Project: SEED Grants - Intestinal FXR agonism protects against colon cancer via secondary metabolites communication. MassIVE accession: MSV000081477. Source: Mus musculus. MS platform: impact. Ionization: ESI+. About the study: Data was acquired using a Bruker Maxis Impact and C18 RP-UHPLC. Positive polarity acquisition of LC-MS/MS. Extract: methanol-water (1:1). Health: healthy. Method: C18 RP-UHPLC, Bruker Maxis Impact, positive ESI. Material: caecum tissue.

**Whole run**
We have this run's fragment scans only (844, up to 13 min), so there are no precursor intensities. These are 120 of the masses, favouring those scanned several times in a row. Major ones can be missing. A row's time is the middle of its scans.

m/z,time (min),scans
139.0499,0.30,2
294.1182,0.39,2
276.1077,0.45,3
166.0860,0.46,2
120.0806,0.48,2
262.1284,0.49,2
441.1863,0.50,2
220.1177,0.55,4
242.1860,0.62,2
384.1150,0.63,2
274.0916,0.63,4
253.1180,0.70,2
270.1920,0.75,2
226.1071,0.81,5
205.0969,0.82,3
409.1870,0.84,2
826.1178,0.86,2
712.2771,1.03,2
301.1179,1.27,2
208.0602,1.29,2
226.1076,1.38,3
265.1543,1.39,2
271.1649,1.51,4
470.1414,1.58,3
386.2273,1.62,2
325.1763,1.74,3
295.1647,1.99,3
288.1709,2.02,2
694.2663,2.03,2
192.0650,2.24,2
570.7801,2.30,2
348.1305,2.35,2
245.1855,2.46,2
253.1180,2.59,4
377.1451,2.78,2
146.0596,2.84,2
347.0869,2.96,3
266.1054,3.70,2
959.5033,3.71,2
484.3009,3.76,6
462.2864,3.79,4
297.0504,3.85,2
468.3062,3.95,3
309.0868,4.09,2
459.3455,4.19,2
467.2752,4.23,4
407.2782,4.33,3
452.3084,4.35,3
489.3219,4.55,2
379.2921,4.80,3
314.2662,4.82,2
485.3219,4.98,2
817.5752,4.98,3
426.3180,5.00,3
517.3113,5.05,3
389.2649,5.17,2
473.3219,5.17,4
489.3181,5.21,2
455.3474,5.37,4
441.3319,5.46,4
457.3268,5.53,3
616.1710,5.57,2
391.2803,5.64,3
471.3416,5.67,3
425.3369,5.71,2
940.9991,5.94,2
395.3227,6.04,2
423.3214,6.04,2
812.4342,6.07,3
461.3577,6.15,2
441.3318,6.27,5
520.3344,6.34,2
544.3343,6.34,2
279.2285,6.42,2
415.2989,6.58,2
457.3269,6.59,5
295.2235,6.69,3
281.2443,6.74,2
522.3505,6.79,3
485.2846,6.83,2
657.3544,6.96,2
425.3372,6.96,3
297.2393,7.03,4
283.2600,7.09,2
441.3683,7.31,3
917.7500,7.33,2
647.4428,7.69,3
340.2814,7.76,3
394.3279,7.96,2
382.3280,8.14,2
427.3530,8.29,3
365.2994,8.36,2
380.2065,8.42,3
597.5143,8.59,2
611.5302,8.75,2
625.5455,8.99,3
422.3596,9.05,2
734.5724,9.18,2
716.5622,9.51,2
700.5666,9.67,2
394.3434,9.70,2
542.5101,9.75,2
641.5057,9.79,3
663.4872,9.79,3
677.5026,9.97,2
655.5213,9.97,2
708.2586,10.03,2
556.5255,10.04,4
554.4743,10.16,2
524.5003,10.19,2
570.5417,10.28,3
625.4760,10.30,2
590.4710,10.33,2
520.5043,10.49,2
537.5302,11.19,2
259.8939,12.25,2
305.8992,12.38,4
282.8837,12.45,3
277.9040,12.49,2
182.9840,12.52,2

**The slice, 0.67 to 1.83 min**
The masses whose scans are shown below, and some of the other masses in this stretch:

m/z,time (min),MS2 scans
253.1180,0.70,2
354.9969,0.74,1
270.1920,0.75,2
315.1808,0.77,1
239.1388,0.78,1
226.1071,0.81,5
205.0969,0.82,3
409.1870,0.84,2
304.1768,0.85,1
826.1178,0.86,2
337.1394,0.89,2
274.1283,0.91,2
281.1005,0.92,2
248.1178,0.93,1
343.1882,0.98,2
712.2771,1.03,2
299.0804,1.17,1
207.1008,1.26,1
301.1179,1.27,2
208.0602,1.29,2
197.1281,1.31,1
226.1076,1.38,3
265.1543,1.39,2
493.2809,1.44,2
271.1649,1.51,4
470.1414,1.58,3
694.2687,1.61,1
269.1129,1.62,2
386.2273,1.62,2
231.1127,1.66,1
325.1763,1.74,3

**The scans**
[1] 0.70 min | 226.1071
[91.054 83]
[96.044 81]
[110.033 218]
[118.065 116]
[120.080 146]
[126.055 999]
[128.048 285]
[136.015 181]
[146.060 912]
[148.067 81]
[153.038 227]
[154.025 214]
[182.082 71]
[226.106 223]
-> Ion formula probably C11H16NO4+. This scan alone may not settle the call.
Assigned peaks:
226.106 = precursor
182.082 = C9H12NO3+ loss of C2H4O
146.060 = C9H8NO+
128.048 = C9H6N+
126.055 = C6H8NO2+ loss of C5H8O2
120.080 = C8H10N+ loss of C3H6O4
118.065 = C8H8N+ loss of C3H8O4
96.044 = C5H6NO+ loss of C6H10O3
91.054 = C7H7+ loss of C4H9NO4

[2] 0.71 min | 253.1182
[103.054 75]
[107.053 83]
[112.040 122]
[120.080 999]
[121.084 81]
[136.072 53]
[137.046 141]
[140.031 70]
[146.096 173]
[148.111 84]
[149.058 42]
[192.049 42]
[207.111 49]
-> Ion formula probably C12H17N2O4+. This scan alone may not settle the call.
Assigned peaks:
207.111 = C11H15N2O2+ loss of CH2O2
149.058 = C9H9O2+ loss of C3H8N2O2
148.111 = C10H14N+ loss of C2H3NO4
146.096 = C10H12N+ loss of C2H5NO4
120.080 = C8H10N+ loss of C4H7NO4
112.040 = C5H6NO2+ loss of C7H11NO2
103.054 = C8H7+ loss of C4H10N2O4

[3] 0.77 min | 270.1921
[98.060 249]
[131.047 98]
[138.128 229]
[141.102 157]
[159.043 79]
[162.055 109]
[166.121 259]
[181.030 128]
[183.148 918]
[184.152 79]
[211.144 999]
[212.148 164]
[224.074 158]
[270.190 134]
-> [M+H]+ of C12H23N5O2; a weak lead is cyclo(L-Leu-Arg), CC(C)CC1NC(=O)C(CCCNC(=N)N)NC1=O or something close to it.
Assigned peaks:
270.190 = precursor
211.144 = C11H19N2O2+ loss of CH5N3
183.148 = C10H19N2O+ loss of C2H5N3O
166.121 = C10H16NO+ loss of C2H8N4O
141.102 = C7H13N2O+ loss of C5H11N3O
138.128 = C9H16N+ loss of C3H8N4O2
131.047 = C9H7O+
98.060 = C5H8NO+ loss of C7H16N4O
Structure candidates for C12H23N5O2 [M+H]+, most likely first:
cyclo(L-Leu-Arg), CC(C)CC1NC(=O)C(CCCNC(=N)N)NC1=O (0.43)
CCC(C)C1NC(=O)C(CCCNC(=N)N)NC1=O (in silico) (0.06)
none of these (0.51)

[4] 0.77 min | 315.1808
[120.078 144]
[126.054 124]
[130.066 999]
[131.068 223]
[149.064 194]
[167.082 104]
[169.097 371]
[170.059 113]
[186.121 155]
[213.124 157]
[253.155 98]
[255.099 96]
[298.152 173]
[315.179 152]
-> C17H23N4O2+; most likely C17H22N4O2 as [M+H]+. No structure assigned. This scan alone may not settle the call.
Assigned peaks:
315.179 = precursor
298.152 = C17H20N3O2+ loss of NH3
170.059 = C11H8NO+ loss of C6H15N3O
169.097 = C8H13N2O2+ loss of C9H10N2
167.082 = C8H11N2O2+ loss of C9H12N2
130.066 = C9H8N+ loss of C8H15N3O2
126.054 = C6H8NO2+ loss of C11H15N3
120.078 = C8H10N+ loss of C9H13N3O2

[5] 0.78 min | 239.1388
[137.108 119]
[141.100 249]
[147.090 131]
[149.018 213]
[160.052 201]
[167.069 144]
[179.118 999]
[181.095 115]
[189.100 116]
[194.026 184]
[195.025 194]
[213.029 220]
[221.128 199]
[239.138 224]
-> Precursor loses H2O to 221.128, C2H4O2 to 179.118. Formula candidates: C12H19N2O3+ 0.67; C10H24O4P+ 0.28. The first would be C12H18N2O3 as [M+H]+. If C12H19N2O3+: assigned ions: 221.128 C12H17N2O2+, 189.100 C11H13N2O+, 181.095 C9H13N2O2+, 179.118 C10H15N2O+, 167.069 C9H11O3+, 147.090 C9H11N2+, 137.108 C8H13N2+. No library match.

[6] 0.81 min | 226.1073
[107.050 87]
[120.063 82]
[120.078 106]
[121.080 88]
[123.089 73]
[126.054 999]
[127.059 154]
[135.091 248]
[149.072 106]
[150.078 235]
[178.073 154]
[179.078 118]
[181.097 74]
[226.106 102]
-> Ion formula probably C11H16NO4+.
Assigned peaks:
226.106 = precursor
126.054 = C6H8NO2+ loss of C5H8O2
107.050 = C7H7O+ loss of C4H9NO3

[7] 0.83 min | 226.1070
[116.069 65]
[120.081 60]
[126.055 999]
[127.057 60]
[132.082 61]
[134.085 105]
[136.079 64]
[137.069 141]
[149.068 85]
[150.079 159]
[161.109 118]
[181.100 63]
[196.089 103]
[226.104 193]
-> Ion formula probably C11H16NO4+. This scan alone may not settle the call.
Assigned peaks:
132.082 = C9H10N+ loss of C2H6O4
126.055 = C6H8NO2+ loss of C5H8O2
120.081 = C8H10N+ loss of C3H6O4
116.069 = C5H10NO2+ loss of C6H6O2

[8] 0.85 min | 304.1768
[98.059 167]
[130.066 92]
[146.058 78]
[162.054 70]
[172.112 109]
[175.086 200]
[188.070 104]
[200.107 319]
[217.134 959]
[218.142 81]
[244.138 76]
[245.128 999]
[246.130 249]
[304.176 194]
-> Likely N=C(N)NCCCC1NC(=O)C(Cc2ccccc2)NC1=O or a close isomer (C15H21N5O2, [M+H]+). Class: Carboxylic acids and derivatives.
Assigned peaks:
304.176 = precursor
245.128 = C14H17N2O2+ loss of CH5N3
217.134 = C13H17N2O+ loss of C2H5N3O
200.107 = C13H14NO+ loss of C2H8N4O
188.070 = C11H10NO2+ loss of C4H12N4
175.086 = C10H11N2O+ loss of C5H11N3O
172.112 = C12H14N+ loss of C3H8N4O2
162.054 = C9H8NO2+ loss of C6H14N4
130.066 = C9H8N+ loss of C6H14N4O2
98.059 = C5H8NO+

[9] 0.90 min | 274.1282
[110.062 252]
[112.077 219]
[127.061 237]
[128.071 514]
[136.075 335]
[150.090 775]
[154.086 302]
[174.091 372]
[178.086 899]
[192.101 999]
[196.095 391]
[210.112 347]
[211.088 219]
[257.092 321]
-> C12H20NO6+; most likely C12H19NO6 as [M+H]+. No structure assigned.
Assigned peaks:
210.112 = C11H16NO3+ loss of CH2O2 + H2O
196.095 = C10H14NO3+ loss of C2H6O3
192.101 = C11H14NO2+
178.086 = C10H12NO2+
174.091 = C11H12NO+
154.086 = C8H12NO2+ loss of C4H8O4
150.090 = C9H12NO+ loss of C3H8O5
136.075 = C8H10NO+ loss of C4H10O5
128.071 = C6H10NO2+ loss of C6H10O4
112.077 = C6H10NO+ loss of C6H10O5
Structure candidates for C12H19NO6 [M+H]+, most likely first:
CC(=O)C(CCC(=O)O)NC(CCC(=O)O)C(C)=O (in silico) (0.07)
Mycosporine-GABA, COC1=C(NCCCC(=O)O)CC(O)(CO)CC1=O (0.06)
none of these (0.87)

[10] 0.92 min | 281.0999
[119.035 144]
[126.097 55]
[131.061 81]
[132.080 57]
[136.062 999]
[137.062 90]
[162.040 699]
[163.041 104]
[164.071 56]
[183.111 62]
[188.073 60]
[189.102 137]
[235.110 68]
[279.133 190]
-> C10H13N6O4+; most likely C10H12N6O4 as [M+H]+. No structure assigned. This scan alone may not settle the call.
Assigned peaks:
162.040 = C6H4N5O+ loss of C4H9NO3
136.062 = C5H6N5+ loss of C5H7NO4
131.061 = C8H7N2+ loss of C2H6N4O4
Structure candidates for C10H12N6O4 [M+H]+, most likely first:
3-hydroxy-2-(7H-purin-6-ylcarbamoylamino)butanoic acid, CC(O)C(NC(=O)Nc1ncnc2nc[nH]c12)C(=O)O (0.19)
5-(6-aminopurin-9-yl)-3,4-dihydroxyoxolane-2-carboxamide, NC(=O)C1OC(n2cnc3c(N)ncnc32)C(O)C1O (0.05)
none of these (0.76)

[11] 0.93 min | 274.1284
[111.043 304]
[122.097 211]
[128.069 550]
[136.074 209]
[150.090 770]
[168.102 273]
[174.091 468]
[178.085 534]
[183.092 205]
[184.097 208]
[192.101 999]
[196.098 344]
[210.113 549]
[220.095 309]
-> C12H20NO6+; most likely C12H19NO6 as [M+H]+. No structure assigned.
Assigned peaks:
220.095 = C12H14NO3+ loss of 3 H2O
210.113 = C11H16NO3+ loss of CH2O2 + H2O
196.098 = C10H14NO3+ loss of C2H6O3
192.101 = C11H14NO2+
184.097 = C9H14NO3+ loss of C3H6O3
178.085 = C10H12NO2+
174.091 = C11H12NO+
168.102 = C9H14NO2+ loss of C3H6O4
150.090 = C9H12NO+ loss of C3H8O5
136.074 = C8H10NO+ loss of C4H10O5
128.069 = C6H10NO2+ loss of C6H10O4
122.097 = C8H12N+ loss of C4H8O6
111.043 = C6H7O2+ loss of C6H13NO4
Structure candidates for C12H19NO6 [M+H]+, most likely first:
CC(=O)C(CCC(=O)O)NC(CCC(=O)O)C(C)=O (in silico) (0.07)
Mycosporine-GABA, COC1=C(NCCCC(=O)O)CC(O)(CO)CC1=O (0.06)
none of these (0.87)

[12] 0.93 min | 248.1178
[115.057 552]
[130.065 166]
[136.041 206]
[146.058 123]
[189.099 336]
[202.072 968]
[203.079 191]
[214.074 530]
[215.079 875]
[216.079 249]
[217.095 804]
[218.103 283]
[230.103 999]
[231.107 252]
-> Reads as metal adduct ion.

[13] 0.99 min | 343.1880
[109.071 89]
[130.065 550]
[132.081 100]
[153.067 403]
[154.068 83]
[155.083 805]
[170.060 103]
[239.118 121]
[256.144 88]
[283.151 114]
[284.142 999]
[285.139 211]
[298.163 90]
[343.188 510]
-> Ion formula probably C17H23N6O2+. This scan alone may not settle the call.

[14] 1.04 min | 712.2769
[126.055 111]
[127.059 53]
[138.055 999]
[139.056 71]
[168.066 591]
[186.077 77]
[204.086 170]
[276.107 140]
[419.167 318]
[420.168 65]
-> C28H46N3O18+; most likely C28H45N3O18 as [M+H]+. No structure assigned.
Assigned peaks:
419.167 = C17H27N2O10+
276.107 = C11H18NO7+
204.086 = C8H14NO5+
186.077 = C8H12NO4+
168.066 = C8H10NO3+
138.055 = C7H8NO2+
126.055 = C6H8NO2+

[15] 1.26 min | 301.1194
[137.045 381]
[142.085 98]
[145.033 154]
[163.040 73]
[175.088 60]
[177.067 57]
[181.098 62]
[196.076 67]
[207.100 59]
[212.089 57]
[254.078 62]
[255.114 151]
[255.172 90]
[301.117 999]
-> Ion formula probably C16H17N2O4+. This scan alone may not settle the call.
Assigned peaks:
301.117 = precursor
255.114 = C15H15N2O2+ loss of CH2O2
254.078 = C15H12NO3+ loss of CH5NO
212.089 = C10H14NO4+ loss of C6H3N
207.100 = C12H15O3+ loss of C4H2N2O
196.076 = C13H10NO+ loss of C3H7NO3
177.067 = C9H9N2O2+ loss of C7H8O2
163.040 = C9H7O3+ loss of C7H10N2O
142.085 = C7H12NO2+ loss of C9H5NO2

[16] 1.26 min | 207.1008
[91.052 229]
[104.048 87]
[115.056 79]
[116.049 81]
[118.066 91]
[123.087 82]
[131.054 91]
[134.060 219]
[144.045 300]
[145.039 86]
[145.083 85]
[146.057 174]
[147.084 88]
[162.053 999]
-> Ion formula probably C12H15O3+. The call may need more than this one scan. Much of the strong signal is not assigned to this ion.

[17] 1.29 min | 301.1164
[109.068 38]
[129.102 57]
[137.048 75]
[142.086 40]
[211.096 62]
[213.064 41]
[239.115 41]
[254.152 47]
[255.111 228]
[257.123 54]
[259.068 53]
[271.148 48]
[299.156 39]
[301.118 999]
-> Ion formula probably C16H17N2O4+.

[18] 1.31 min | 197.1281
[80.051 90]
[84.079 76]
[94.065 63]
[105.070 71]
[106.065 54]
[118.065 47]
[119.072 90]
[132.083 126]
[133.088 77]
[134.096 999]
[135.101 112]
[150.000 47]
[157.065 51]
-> C10H17N2O2+; most likely C10H16N2O2 as [M+H]+. No structure assigned.
Assigned peaks:
134.096 = C9H12N+ loss of CH5NO2
118.065 = C8H8N+
106.065 = C7H8N+ loss of C3H9NO2
105.070 = C8H9+ loss of C2H8N2O2
94.065 = C6H8N+ loss of C4H9NO2
84.079 = C5H10N+ loss of C5H7NO2
80.051 = C5H6N+ loss of C5H11NO2

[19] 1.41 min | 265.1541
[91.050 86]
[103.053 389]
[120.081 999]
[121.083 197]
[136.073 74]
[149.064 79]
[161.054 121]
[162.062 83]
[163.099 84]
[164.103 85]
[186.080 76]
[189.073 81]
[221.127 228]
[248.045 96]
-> [M+H]+ of C14H20N2O3; a weak lead is Phenylalanylvaline, CC(C)C(NC(=O)C(N)Cc1ccccc1)C(=O)O or something close to it. Class: Carboxylic acids and derivatives.
Assigned peaks:
221.127 = C12H17N2O2+ loss of C2H4O
120.081 = C8H10N+ loss of C6H11NO3
103.053 = C8H7+ loss of C6H14N2O3
91.050 = C2H7N2O2+ loss of C12H14O

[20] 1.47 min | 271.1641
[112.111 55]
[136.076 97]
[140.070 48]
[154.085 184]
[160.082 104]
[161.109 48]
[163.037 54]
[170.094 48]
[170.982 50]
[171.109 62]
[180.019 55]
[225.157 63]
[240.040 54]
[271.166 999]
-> Ion formula probably C13H23N2O4+. This scan alone may not settle the call.
Assigned peaks:
271.166 = precursor
225.157 = C12H21N2O2+ loss of CH2O2
170.094 = C12H12N+
154.085 = C8H12NO2+ loss of C5H11NO2
140.070 = C7H10NO2+ loss of C6H13NO2
136.076 = C8H10NO+ loss of C5H13NO3
112.111 = C7H14N+ loss of C6H9NO4

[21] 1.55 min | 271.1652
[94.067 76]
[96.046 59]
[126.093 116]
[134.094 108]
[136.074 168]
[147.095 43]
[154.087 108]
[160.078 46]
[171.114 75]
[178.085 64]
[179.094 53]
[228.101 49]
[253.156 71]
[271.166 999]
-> Ion formula probably C13H23N2O4+. This scan alone may not settle the call.
Assigned peaks:
271.166 = precursor
253.156 = C13H21N2O3+ loss of H2O
178.085 = C10H12NO2+
171.114 = C8H15N2O2+ loss of C5H8O2
154.087 = C8H12NO2+ loss of C5H11NO2
136.074 = C8H10NO+ loss of C5H13NO3

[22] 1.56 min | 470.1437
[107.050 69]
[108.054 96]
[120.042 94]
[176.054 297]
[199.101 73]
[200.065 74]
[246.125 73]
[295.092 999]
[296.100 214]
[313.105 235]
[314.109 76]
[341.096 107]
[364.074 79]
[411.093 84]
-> C20H20N7O7+; most likely C20H19N7O7 as [M+H]+. No structure assigned. This scan alone may not settle the call.
Assigned peaks:
411.093 = C19H15N4O7+ loss of CH5N3
341.096 = C15H13N6O4+ loss of C5H7NO3
108.054 = C5H6N3+
107.050 = C7H7O+
Structure candidates for C20H19N7O7 [M+H]+, most likely first:
N=c1nc(O)c2nc(CN(C=O)c3ccc(C(=O)NC(CCC(=O)O)C(=O)O)cc3)cnc2[nH]1 (0.15)
Nc1nc2ncc(CNc3ccc(C(=O)NC(CCC(=O)OC=O)C(=O)O)cc3)nc2c(=O)[nH]1 (0.04)
Nc1nc2ncc(CNc3ccc(C(=O)NC(CC(C=O)C(=O)O)C(=O)O)cc3)nc2c(=O)[nH]1 (0.03)
none of these (0.78)

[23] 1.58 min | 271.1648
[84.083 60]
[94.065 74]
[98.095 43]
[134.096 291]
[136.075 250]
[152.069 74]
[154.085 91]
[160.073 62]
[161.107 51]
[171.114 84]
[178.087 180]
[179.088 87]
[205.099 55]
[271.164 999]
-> Ion formula probably C13H23N2O4+.
Assigned peaks:
271.164 = precursor
205.099 = C11H13N2O2+
178.087 = C10H12NO2+
171.114 = C8H15N2O2+ loss of C5H8O2
161.107 = C10H13N2+
160.073 = C10H10NO+
154.085 = C8H12NO2+ loss of C5H11NO2
152.069 = C8H10NO2+ loss of C5H13NO2
136.075 = C8H10NO+ loss of C5H13NO3
134.096 = C9H12N+ loss of C4H11NO4
98.095 = C6H12N+ loss of C7H11NO4
94.065 = C6H8N+ loss of C7H15NO4

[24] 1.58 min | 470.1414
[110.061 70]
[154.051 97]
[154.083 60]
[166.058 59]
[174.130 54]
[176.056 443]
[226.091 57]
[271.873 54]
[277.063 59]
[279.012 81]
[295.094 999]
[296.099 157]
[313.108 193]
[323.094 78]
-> Tentatively N=c1nc(O)c2nc(CN(C=O)c3ccc(C(=O)NC(CCC(=O)O)C(=O)O)cc3)cnc2[nH]1 (C20H19N7O7, [M+H]+).
Assigned peaks:
154.051 = C7H8NO3+
110.061 = C6H8NO+
Structure candidates for C20H19N7O7 [M+H]+, most likely first:
N=c1nc(O)c2nc(CN(C=O)c3ccc(C(=O)NC(CCC(=O)O)C(=O)O)cc3)cnc2[nH]1 (0.67)
none of these (0.33)

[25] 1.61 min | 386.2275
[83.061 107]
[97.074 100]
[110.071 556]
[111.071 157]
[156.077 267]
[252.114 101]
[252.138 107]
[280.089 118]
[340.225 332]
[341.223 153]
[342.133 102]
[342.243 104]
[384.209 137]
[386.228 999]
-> Ion formula probably C18H32N3O6+. This scan alone may not settle the call.
Assigned peaks:
386.228 = precursor
340.225 = C17H30N3O4+ loss of CH2O2
252.138 = C17H18NO+
156.077 = C6H10N3O2+
110.071 = C5H8N3+
97.074 = C5H9N2+
83.061 = C4H7N2+

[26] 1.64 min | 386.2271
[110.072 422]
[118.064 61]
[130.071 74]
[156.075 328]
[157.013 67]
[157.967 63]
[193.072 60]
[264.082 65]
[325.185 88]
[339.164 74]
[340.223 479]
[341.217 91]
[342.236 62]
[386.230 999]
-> Ion formula probably C18H32N3O6+. This scan alone may not settle the call.
Assigned peaks:
386.230 = precursor
342.236 = C17H32N3O4+ loss of CO2
340.223 = C17H30N3O4+ loss of CH2O2
157.013 = C6H5O5+
156.075 = C6H10N3O2+
118.064 = C8H8N+
110.072 = C5H8N3+

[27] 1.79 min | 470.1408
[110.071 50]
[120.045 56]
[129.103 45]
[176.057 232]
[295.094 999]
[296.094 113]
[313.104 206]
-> Ion formula probably C20H20N7O7+.
Assigned peaks:
129.103 = C6H13N2O+
120.045 = C7H6NO+
110.071 = C5H8N3+
Structure candidates for C20H19N7O7 [M+H]+, most likely first:
N=c1nc(O)c2nc(CN(C=O)c3ccc(C(=O)NC(CCC(=O)O)C(=O)O)cc3)cnc2[nH]1 (0.15)
Nc1nc2ncc(CNc3ccc(C(=O)NC(CCC(=O)OC=O)C(=O)O)cc3)nc2c(=O)[nH]1 (0.06)
Nc1nc2ncc(CNc3ccc(C(=O)N(C=O)C(CCC(=O)O)C(=O)O)cc3)nc2c(=O)[nH]1 (0.04)
Nc1nc2ncc(CNc3ccc(C(=O)NC(CC(C=O)C(=O)O)C(=O)O)cc3)nc2c(=O)[nH]1 (0.04)
CC(=O)N(C(=O)c1ccc(NCc2cnc3nc(N)[nH]c(=O)c3n2)cc1)C(CC(=O)O)C(=O)O (0.03)
none of these (0.68)

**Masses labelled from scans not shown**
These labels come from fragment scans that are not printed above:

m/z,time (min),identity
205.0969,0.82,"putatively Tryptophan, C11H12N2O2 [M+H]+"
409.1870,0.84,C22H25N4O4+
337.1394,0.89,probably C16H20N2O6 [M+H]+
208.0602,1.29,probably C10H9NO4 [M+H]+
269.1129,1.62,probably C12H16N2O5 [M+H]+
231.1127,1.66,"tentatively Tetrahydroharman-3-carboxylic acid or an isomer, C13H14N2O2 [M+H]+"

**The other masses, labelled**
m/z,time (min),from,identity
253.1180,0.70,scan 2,tentatively C12H17N2O4+
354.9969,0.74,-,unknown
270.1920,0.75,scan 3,"tentatively cyclo(L-Leu-Arg) or an isomer, C12H23N5O2 [M+H]+"
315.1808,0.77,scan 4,probably C17H22N4O2 [M+H]+
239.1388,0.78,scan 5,unknown
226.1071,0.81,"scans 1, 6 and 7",tentatively C11H16NO4+
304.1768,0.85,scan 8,"likely N=C(N)NCCCC1NC(=O)C(Cc2ccccc2)NC1=O or an isomer, C15H21N5O2 [M+H]+"
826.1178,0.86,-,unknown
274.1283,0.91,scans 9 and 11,probably C12H19NO6 [M+H]+
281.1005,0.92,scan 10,probably C10H12N6O4 [M+H]+
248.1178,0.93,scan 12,probably a metal adduct ion
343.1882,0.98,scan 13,tentatively C17H23N6O2+
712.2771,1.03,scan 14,probably C28H45N3O18 [M+H]+
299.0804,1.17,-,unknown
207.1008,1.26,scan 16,tentatively C12H15O3+ (the spectrum may be mixed)
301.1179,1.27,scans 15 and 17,tentatively C16H17N2O4+
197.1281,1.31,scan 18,probably C10H16N2O2 [M+H]+
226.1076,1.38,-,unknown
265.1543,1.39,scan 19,"tentatively Phenylalanylvaline or an isomer, C14H20N2O3 [M+H]+"
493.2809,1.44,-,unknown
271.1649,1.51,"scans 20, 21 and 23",tentatively C13H23N2O4+
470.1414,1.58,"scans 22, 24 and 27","tentatively N=c1nc(O)c2nc(CN(C=O)c3ccc(C(=O)NC(CCC(=O)O)C(=O)O)cc3)cnc2[nH]1, C20H19N7O7 [M+H]+"
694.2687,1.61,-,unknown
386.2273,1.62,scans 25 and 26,tentatively C18H32N3O6+
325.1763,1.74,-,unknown